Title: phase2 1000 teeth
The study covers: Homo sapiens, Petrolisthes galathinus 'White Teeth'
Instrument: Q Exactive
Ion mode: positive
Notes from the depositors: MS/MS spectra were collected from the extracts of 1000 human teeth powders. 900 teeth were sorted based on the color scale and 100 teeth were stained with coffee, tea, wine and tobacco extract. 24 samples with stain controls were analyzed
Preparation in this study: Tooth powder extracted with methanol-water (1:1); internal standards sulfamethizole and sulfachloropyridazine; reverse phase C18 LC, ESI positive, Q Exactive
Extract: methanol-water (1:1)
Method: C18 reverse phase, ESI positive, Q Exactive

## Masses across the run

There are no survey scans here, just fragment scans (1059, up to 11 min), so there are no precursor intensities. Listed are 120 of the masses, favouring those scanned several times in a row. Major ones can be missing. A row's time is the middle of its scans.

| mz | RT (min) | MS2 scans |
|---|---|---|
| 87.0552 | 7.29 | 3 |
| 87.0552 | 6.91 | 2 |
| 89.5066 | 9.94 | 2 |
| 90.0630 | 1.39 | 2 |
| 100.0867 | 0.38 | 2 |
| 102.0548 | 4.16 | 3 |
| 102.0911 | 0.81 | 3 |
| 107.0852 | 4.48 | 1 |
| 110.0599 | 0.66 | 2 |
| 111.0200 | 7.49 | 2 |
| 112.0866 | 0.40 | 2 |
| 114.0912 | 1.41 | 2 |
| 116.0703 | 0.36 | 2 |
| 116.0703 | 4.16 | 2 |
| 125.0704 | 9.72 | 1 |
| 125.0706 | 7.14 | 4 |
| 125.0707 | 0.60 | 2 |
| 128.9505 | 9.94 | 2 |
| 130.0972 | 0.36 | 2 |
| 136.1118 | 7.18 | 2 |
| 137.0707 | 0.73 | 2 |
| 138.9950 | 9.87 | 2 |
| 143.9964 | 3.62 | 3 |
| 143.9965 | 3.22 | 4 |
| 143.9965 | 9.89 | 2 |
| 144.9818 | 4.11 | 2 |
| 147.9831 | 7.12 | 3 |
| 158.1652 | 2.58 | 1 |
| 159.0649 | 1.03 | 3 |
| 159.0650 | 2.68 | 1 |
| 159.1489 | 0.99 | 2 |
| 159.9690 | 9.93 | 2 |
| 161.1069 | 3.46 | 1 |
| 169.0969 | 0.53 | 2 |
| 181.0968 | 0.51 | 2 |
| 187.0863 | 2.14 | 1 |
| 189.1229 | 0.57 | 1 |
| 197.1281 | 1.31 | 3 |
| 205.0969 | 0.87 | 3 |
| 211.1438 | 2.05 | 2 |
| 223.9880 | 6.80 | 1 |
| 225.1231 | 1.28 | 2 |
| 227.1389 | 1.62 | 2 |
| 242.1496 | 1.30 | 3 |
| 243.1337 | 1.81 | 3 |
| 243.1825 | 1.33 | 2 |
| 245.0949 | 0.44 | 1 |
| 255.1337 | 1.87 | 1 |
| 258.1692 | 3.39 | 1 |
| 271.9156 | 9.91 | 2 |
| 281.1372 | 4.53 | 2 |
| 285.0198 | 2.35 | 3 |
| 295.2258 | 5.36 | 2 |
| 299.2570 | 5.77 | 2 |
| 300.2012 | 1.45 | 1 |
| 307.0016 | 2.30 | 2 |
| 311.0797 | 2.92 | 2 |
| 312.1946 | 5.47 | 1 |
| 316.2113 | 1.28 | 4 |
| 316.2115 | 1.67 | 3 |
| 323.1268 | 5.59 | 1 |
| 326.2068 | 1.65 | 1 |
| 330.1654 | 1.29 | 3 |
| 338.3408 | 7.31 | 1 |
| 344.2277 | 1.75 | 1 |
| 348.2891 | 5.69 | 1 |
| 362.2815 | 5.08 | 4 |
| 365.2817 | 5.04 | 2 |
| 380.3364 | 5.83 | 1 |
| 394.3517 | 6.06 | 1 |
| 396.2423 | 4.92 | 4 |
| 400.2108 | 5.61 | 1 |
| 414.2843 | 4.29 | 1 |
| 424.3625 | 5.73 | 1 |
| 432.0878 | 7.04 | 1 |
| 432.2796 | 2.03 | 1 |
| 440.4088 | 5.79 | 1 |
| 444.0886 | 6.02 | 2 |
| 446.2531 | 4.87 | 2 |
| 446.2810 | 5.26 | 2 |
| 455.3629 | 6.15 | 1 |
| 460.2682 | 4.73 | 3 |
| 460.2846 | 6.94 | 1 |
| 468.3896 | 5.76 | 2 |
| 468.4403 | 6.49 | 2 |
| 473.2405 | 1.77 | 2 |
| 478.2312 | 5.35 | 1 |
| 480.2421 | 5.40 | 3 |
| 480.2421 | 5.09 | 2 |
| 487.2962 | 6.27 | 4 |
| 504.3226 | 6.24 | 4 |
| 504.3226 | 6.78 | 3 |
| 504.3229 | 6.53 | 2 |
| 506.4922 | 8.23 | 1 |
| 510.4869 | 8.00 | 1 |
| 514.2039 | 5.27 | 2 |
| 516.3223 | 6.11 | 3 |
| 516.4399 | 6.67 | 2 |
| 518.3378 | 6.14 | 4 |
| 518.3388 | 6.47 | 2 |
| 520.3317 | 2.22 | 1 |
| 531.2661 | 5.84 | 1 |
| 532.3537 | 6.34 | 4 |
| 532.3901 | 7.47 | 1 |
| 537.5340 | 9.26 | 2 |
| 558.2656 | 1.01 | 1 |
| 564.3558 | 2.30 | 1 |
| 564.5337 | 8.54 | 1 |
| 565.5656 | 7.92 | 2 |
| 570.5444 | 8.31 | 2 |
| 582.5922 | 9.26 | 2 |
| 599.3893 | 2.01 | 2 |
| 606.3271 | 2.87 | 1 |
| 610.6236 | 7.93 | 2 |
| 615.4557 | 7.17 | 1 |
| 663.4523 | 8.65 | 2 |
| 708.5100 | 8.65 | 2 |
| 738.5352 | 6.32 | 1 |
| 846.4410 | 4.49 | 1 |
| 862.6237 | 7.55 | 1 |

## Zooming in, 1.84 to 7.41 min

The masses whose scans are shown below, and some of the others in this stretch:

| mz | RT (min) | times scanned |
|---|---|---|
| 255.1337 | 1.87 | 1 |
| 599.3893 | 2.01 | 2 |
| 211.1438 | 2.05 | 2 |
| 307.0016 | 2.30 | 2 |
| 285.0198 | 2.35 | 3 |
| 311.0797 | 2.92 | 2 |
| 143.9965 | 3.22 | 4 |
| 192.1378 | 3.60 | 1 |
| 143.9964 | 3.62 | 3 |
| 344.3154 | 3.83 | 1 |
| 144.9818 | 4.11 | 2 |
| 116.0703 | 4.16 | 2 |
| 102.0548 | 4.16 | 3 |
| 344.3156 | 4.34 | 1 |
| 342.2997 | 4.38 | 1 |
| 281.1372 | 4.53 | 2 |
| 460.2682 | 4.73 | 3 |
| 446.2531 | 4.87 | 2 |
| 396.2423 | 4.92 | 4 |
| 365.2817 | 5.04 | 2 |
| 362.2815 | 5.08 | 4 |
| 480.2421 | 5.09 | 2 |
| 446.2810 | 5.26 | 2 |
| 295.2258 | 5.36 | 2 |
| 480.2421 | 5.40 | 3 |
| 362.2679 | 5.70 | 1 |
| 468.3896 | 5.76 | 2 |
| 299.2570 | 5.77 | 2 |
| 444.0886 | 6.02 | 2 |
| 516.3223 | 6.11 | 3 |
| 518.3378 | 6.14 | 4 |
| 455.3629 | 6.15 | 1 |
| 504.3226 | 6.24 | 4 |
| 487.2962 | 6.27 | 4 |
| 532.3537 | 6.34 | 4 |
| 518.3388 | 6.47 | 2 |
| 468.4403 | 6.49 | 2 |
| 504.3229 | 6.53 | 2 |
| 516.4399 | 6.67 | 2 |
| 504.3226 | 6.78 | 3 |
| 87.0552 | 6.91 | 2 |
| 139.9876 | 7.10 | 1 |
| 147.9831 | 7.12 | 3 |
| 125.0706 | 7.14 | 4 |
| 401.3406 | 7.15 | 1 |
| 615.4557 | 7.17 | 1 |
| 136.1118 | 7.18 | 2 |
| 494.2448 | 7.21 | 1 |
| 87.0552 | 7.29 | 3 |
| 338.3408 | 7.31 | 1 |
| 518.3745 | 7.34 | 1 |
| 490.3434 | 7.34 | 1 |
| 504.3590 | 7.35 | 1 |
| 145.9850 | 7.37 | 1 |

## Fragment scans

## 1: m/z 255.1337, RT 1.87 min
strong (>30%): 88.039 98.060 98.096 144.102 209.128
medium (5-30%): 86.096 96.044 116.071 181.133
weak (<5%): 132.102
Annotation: Ion C12H19N2O4+, likely [M+H]+ of C12H18N2O4; structure open. Confidence 0.83. Likely class: Carboxylic acids and derivatives.
Assigned peaks:
86.096 = C5H12N+ (loss of C7H7NO4)
88.039 = C3H6NO2+ (loss of C9H13NO2)
96.044 = C5H6NO+ (loss of C7H13NO3)
98.060 = C5H8NO+ (loss of C7H11NO3)
98.096 = C6H12N+ (loss of C6H7NO4)
116.071 = C5H10NO2+ (loss of C7H9NO2)
144.102 = C7H14NO2+ (loss of C5H5NO2)
181.133 = C10H17N2O+ (loss of C2H2O3)
209.128 = C11H17N2O2+ (loss of CH2O2)

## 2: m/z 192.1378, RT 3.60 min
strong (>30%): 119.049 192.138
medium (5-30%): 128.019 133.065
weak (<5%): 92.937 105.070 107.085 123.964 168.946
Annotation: Composition C12H18NO+; not identified further. Confidence 1.00. Likely class: Benzene and substituted derivatives.
Assigned peaks:
105.070 = C8H9+ (loss of C4H9NO)
107.085 = C8H11+ (loss of C4H7NO)
119.049 = C8H7O+ (loss of C4H11N)
133.065 = C9H9O+ (loss of C3H9N)
192.138 = precursor

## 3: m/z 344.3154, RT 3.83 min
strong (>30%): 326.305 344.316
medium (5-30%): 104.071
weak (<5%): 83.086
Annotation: Composition C20H42NO3+; not identified further. Confidence 1.00.
Assigned peaks:
83.086 = C6H11+
104.071 = C4H10NO2+
326.305 = C20H40NO2+ (loss of H2O)
344.316 = precursor

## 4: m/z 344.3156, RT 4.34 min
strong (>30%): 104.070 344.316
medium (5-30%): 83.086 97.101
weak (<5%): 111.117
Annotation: Composition C20H42NO3+; not identified further. Confidence 0.99. Likely class: Carboxylic acids and derivatives.
Assigned peaks:
83.086 = C6H11+
97.101 = C7H13+
104.070 = C4H10NO2+
111.117 = C8H15+
344.316 = precursor
Possible structures (probability):
2-[2-hydroxyhexadecyl(dimethyl)azaniumyl]acetate, CCCCCCCCCCCCCCC(O)C[N+](C)(C)CC(=O)[O-] as [M+H]+: 0.07
carboxymethyl-(1-hydroxyhexadecyl)-dimethylazanium, CCCCCCCCCCCCCCCC(O)[N+](C)(C)CC(=O)O as [M]+: 0.05
something else: 0.88

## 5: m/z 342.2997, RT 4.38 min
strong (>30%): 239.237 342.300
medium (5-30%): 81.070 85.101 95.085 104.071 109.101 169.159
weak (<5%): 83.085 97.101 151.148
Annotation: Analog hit: N-palmitoylglycine | CCCCCCCCCCCCCCCC(=O)NCC(=O)O | [M+H]+ | delta +28.0313 | +C2H4. Ion C20H40NO3+, neutral C20H39NO3. The link is tentative.
Assigned peaks:
81.070 = C6H9+
83.085 = C6H11+
85.101 = C6H13+
95.085 = C7H11+
97.101 = C7H13+
104.071 = C4H10NO2+
109.101 = C8H13+
151.148 = C11H19+ (loss of C9H21NO3)
239.237 = C16H31O+ (loss of C4H9NO2)
342.300 = precursor

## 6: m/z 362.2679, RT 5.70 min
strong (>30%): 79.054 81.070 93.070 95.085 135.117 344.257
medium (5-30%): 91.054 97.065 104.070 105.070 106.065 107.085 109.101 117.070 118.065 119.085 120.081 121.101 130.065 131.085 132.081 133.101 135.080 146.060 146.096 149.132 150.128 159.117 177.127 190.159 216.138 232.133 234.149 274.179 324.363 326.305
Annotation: Composition C22H36NO3+; not identified further. Confidence 1.00.
Assigned peaks:
79.054 = C6H7+
81.070 = C6H9+
91.054 = C7H7+
93.070 = C7H9+
95.085 = C7H11+
97.065 = C6H9O+
104.070 = C4H10NO2+
105.070 = C8H9+
106.065 = C7H8N+
107.085 = C8H11+
109.101 = C8H13+
117.070 = C9H9+
118.065 = C8H8N+
119.085 = C9H11+
120.081 = C8H10N+
121.101 = C9H13+
130.065 = C9H8N+
131.085 = C10H11+
132.081 = C9H10N+
133.101 = C10H13+
135.080 = C9H11O+
135.117 = C10H15+
146.060 = C9H8NO+
146.096 = C10H12N+
149.132 = C11H17+
150.128 = C10H16N+
159.117 = C12H15+
177.127 = C12H17O+ (loss of C10H19NO2)
190.159 = C13H20N+ (loss of C9H16O3)
216.138 = C14H18NO+ (loss of C8H18O2)
232.133 = C14H18NO2+ (loss of C8H18O)
234.149 = C14H20NO2+ (loss of C8H16O)
274.179 = C17H24NO2+ (loss of C5H12O)
344.257 = C22H34NO2+ (loss of H2O)

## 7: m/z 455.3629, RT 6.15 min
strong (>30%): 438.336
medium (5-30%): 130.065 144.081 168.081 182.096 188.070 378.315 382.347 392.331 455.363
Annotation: Ion C29H47N2O2+, likely [M+H]+ of C29H46N2O2; structure open. Confidence 0.96.
Assigned peaks:
130.065 = C9H8N+
144.081 = C10H10N+
168.081 = C12H10N+
182.096 = C13H12N+
188.070 = C11H10NO2+
378.315 = C27H40N+ (loss of C2H7NO2)
382.347 = C27H44N+ (loss of C2H3NO2)
392.331 = C28H42N+ (loss of CH5NO2)
438.336 = C29H44NO2+ (loss of NH3)
455.363 = precursor
Possible structures for C29H46N2O2 [M+H]+ (probability):
CCCCCCCCCCCCCCCCCC1NC(C(=O)O)Cc2c1[nH]c1ccccc21 (in silico): 0.20
something else: 0.80

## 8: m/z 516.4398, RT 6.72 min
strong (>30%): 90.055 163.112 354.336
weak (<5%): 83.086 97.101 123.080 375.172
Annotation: Composition C33H58NO3+; not identified further. Confidence 0.94.
Assigned peaks:
90.055 = C3H8NO2+
163.112 = C11H15O+
354.336 = C22H44NO2+ (loss of C11H14O)

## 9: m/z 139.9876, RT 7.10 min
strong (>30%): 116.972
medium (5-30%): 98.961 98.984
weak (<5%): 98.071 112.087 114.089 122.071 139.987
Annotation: Reads as inorganic or metal-containing ion. This scan alone may not settle the call. Confidence 0.78.

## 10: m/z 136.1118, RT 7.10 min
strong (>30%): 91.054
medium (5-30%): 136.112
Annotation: Composition C9H14N+; not identified further. This scan alone may not settle the call. Confidence 0.98.
Assigned peaks:
91.054 = C7H7+ (loss of C2H7N)
136.112 = precursor

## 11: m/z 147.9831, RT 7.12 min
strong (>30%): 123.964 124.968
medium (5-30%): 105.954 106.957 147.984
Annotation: Reads as inorganic or metal-containing ion. Confidence 0.80.

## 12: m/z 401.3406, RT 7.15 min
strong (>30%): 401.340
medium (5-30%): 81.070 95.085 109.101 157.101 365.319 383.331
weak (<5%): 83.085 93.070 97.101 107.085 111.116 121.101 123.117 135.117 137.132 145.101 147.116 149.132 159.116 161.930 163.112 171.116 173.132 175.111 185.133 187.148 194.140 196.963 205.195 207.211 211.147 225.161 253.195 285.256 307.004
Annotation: [M+H]+ of C27H44O2; probably 7-Oxocholesterol, CC(C)CCCC(C)C1CCC2C3C(=O)C=C4CC(O)CCC4(C)C3CCC12C or a near isomer. Confidence 0.75. Likely class: Steroids and steroid derivatives.
Assigned peaks:
81.070 = C6H9+
83.085 = C6H11+
93.070 = C7H9+
95.085 = C7H11+
97.101 = C7H13+
107.085 = C8H11+
109.101 = C8H13+
111.116 = C8H15+
121.101 = C9H13+
123.117 = C9H15+
135.117 = C10H15+
137.132 = C10H17+
145.101 = C11H13+
147.116 = C11H15+
149.132 = C11H17+
157.101 = C12H13+
159.116 = C12H15+
163.112 = C11H15O+
171.116 = C13H15+
173.132 = C13H17+
175.111 = C12H15O+
185.133 = C14H17+
187.148 = C14H19+
205.195 = C15H25+ (loss of C12H20O2)
207.211 = C15H27+ (loss of C12H18O2)
285.256 = C21H33+ (loss of C6H12O2)
365.319 = C27H41+ (loss of 2 H2O)
383.331 = C27H43O+ (loss of H2O)
401.340 = precursor
Possible structures for C27H44O2 [M+H]+ (probability):
7-Oxocholesterol, CC(C)CCCC(C)C1CCC2C3C(=O)C=C4CC(O)CCC4(C)C3CCC12C: 0.45
CC(C)CCCC(C)C1CCC2C3C(=O)C4OC45CCCCC5(C)C3CCC12C: 0.06
7-Dehydrocholesterol 5,6-oxide, CC(C)CCCC(C)C1CCC2C3=CC4OC45CC(O)CCC5(C)C3CCC21C: 0.04
something else: 0.45

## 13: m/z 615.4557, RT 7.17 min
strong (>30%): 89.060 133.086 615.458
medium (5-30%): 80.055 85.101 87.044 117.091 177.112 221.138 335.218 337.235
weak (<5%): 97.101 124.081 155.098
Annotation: Best ion formula, uncertain: C36H64NaO6+. This scan alone may not settle the call. Confidence 0.79.
Assigned peaks:
85.101 = C6H13+
87.044 = C4H7O2+
97.101 = C7H13+
117.091 = C6H13O2+
335.218 = C18H32NaO4+
337.235 = C18H34NaO4+
615.458 = precursor

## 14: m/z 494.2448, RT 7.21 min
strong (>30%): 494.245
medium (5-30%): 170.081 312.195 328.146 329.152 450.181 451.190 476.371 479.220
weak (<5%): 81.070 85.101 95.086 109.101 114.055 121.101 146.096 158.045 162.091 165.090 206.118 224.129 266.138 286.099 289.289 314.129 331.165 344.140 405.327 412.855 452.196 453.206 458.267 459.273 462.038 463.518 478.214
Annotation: Formula candidates: C29H37NO4P+ 0.75. If right, neutral C29H36NO4P, [M+H]+. Under C29H37NO4P+: fragments: 478.214 C28H33NO4P+, 450.181 C26H29NO4P+, 344.140 C19H23NO3P+, 162.091 C10H12NO+, 146.096 C10H12N+, 121.101 C9H13+, 109.101 C8H13+, 95.086 C7H11+, 85.101 C6H13+, 81.070 C6H9+. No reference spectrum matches.

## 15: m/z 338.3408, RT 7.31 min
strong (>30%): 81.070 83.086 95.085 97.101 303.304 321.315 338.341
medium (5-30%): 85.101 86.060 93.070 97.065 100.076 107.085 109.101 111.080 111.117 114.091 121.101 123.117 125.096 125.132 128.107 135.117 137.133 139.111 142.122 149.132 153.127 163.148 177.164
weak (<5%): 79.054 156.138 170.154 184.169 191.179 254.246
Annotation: Ion C22H44NO+, likely [M+H]+ of C22H43NO; structure open. Confidence 0.98. Likely class: Fatty Acyls.
Assigned peaks:
79.054 = C6H7+
81.070 = C6H9+
83.086 = C6H11+
85.101 = C6H13+
86.060 = C4H8NO+
93.070 = C7H9+
95.085 = C7H11+
97.065 = C6H9O+
97.101 = C7H13+
100.076 = C5H10NO+
107.085 = C8H11+
109.101 = C8H13+
111.080 = C7H11O+
111.117 = C8H15+
114.091 = C6H12NO+
121.101 = C9H13+
123.117 = C9H15+
125.096 = C8H13O+
125.132 = C9H17+
128.107 = C7H14NO+
135.117 = C10H15+
137.133 = C10H17+
139.111 = C9H15O+ (loss of C13H29N)
142.122 = C8H16NO+ (loss of C14H28)
149.132 = C11H17+
153.127 = C10H17O+ (loss of C12H27N)
156.138 = C9H18NO+ (loss of C13H26)
163.148 = C12H19+
170.154 = C10H20NO+ (loss of C12H24)
177.164 = C13H21+
184.169 = C11H22NO+ (loss of C11H22)
254.246 = C16H32NO+ (loss of C6H12)
303.304 = C22H39+ (loss of H2O + NH3)
321.315 = C22H41O+ (loss of NH3)
338.341 = precursor

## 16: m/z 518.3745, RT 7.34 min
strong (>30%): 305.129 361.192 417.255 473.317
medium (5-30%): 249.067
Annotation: Neutral losses: C2H7N to 473.317. Formula candidates: C31H53NO3P+ 0.24. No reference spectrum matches.

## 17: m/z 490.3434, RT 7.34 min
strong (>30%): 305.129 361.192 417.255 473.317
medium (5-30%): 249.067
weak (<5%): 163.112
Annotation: Best ion formula, uncertain: C29H49NO3P+. Confidence 0.78. Likely class: Benzene and substituted derivatives.
Assigned peaks:
249.067 = C13H14O3P+
305.129 = C17H22O3P+ (loss of C12H27N)
361.192 = C21H30O3P+ (loss of C8H19N)
417.255 = C25H38O3P+ (loss of C4H11N)
473.317 = C29H46O3P+ (loss of NH3)

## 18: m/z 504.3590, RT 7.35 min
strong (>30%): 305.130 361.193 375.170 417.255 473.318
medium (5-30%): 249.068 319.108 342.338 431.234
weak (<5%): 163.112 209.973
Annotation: Best ion formula, uncertain: C30H51NO3P+. Another ion of the same compound would help confirm this. Confidence 0.69.
Assigned peaks:
249.068 = C13H14O3P+
305.130 = C17H22O3P+ (loss of C13H29N)
361.193 = C21H30O3P+ (loss of C9H21N)
417.255 = C25H38O3P+ (loss of C5H13N)
473.318 = C29H46O3P+ (loss of CH5N)

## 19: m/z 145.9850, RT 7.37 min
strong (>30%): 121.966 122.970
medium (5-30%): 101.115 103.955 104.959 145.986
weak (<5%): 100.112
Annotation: Reads as inorganic or metal-containing ion. Confidence 0.80.

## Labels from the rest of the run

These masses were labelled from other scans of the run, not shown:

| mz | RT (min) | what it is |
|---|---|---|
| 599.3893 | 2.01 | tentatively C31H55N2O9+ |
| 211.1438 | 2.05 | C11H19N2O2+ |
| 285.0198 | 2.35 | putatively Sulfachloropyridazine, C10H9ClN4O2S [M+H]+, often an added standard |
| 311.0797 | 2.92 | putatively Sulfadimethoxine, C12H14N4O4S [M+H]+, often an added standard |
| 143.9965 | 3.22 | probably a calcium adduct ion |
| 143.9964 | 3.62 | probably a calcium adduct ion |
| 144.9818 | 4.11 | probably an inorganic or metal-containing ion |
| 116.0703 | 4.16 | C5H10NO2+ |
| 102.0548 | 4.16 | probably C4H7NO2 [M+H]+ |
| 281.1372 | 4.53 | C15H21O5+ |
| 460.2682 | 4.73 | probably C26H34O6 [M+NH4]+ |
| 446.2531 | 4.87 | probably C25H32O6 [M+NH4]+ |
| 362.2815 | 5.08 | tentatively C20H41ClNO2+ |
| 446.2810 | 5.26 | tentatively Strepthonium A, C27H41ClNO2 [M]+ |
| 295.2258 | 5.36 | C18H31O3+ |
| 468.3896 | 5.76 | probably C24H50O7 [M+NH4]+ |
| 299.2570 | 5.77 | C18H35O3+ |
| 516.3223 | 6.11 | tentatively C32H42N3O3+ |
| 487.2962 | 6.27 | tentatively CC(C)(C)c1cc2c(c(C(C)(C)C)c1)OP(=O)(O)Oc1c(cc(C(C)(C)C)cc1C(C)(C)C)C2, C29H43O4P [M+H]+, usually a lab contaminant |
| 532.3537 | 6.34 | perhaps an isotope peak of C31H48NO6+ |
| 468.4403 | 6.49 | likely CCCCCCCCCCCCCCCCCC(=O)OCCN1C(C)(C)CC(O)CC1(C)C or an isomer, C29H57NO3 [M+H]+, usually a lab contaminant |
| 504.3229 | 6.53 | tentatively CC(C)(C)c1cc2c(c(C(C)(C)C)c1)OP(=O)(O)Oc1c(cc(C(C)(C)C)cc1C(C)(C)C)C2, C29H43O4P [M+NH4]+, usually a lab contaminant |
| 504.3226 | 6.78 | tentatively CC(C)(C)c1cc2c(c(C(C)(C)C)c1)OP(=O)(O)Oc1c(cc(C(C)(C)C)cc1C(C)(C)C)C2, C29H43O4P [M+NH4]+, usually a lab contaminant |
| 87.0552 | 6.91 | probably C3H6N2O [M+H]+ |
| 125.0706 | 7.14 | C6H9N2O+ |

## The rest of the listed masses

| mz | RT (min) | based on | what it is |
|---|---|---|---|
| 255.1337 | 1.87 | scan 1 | probably C12H18N2O4 [M+H]+ |
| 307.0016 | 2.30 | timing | probably [M+Na]+ of the molecule that gives 285.0198 (putatively Sulfachloropyridazine), often an added standard |
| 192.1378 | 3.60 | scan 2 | C12H18NO+ |
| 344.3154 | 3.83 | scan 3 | C20H42NO3+ |
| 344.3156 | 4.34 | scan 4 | C20H42NO3+ |
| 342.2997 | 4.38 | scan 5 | probably C20H39NO3 [M+H]+ |
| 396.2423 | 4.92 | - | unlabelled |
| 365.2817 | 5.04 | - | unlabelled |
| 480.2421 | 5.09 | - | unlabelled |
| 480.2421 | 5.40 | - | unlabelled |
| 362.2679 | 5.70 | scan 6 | C22H36NO3+ |
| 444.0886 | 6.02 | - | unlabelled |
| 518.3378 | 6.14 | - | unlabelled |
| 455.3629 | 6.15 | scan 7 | probably C29H46N2O2 [M+H]+ |
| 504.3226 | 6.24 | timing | probably [M+NH4]+ of the molecule that gives 487.2962 (C29H43O4P), usually a lab contaminant |
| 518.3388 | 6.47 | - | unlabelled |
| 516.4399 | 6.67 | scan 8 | C33H58NO3+ |
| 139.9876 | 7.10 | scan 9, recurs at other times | probably an inorganic or metal-containing ion (perhaps background, or a peak's tail) |
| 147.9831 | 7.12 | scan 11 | probably an inorganic or metal-containing ion |
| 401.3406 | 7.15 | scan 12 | likely 7-Oxocholesterol or an isomer, C27H44O2 [M+H]+ |
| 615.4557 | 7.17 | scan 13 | tentatively C36H64NaO6+ |
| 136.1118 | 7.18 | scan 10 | probably C9H14N+ |
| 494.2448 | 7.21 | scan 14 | unlabelled |
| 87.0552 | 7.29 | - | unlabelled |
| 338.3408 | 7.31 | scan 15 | probably C22H43NO [M+H]+ |
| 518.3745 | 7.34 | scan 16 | unlabelled |
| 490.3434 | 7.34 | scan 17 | tentatively C29H49NO3P+ |
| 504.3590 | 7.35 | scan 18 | tentatively C30H51NO3P+ |
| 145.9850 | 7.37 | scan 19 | probably an inorganic or metal-containing ion |

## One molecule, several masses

- At 2.35 min, 2 masses probably come from one molecule, putatively Sulfachloropyridazine (C10H9ClN4O2S), often an added standard: 285.0198 [M+H]+ and 307.0016 [M+Na]+.
- At 6.27 min, 2 masses probably come from one molecule, tentatively CC(C)(C)c1cc2c(c(C(C)(C)C)c1)OP(=O)(O)Oc1c(cc(C(C)(C)C)cc1C(C)(C)C)C2 (C29H43O4P), usually a lab contaminant: 487.2962 [M+H]+ and 504.3226 [M+NH4]+.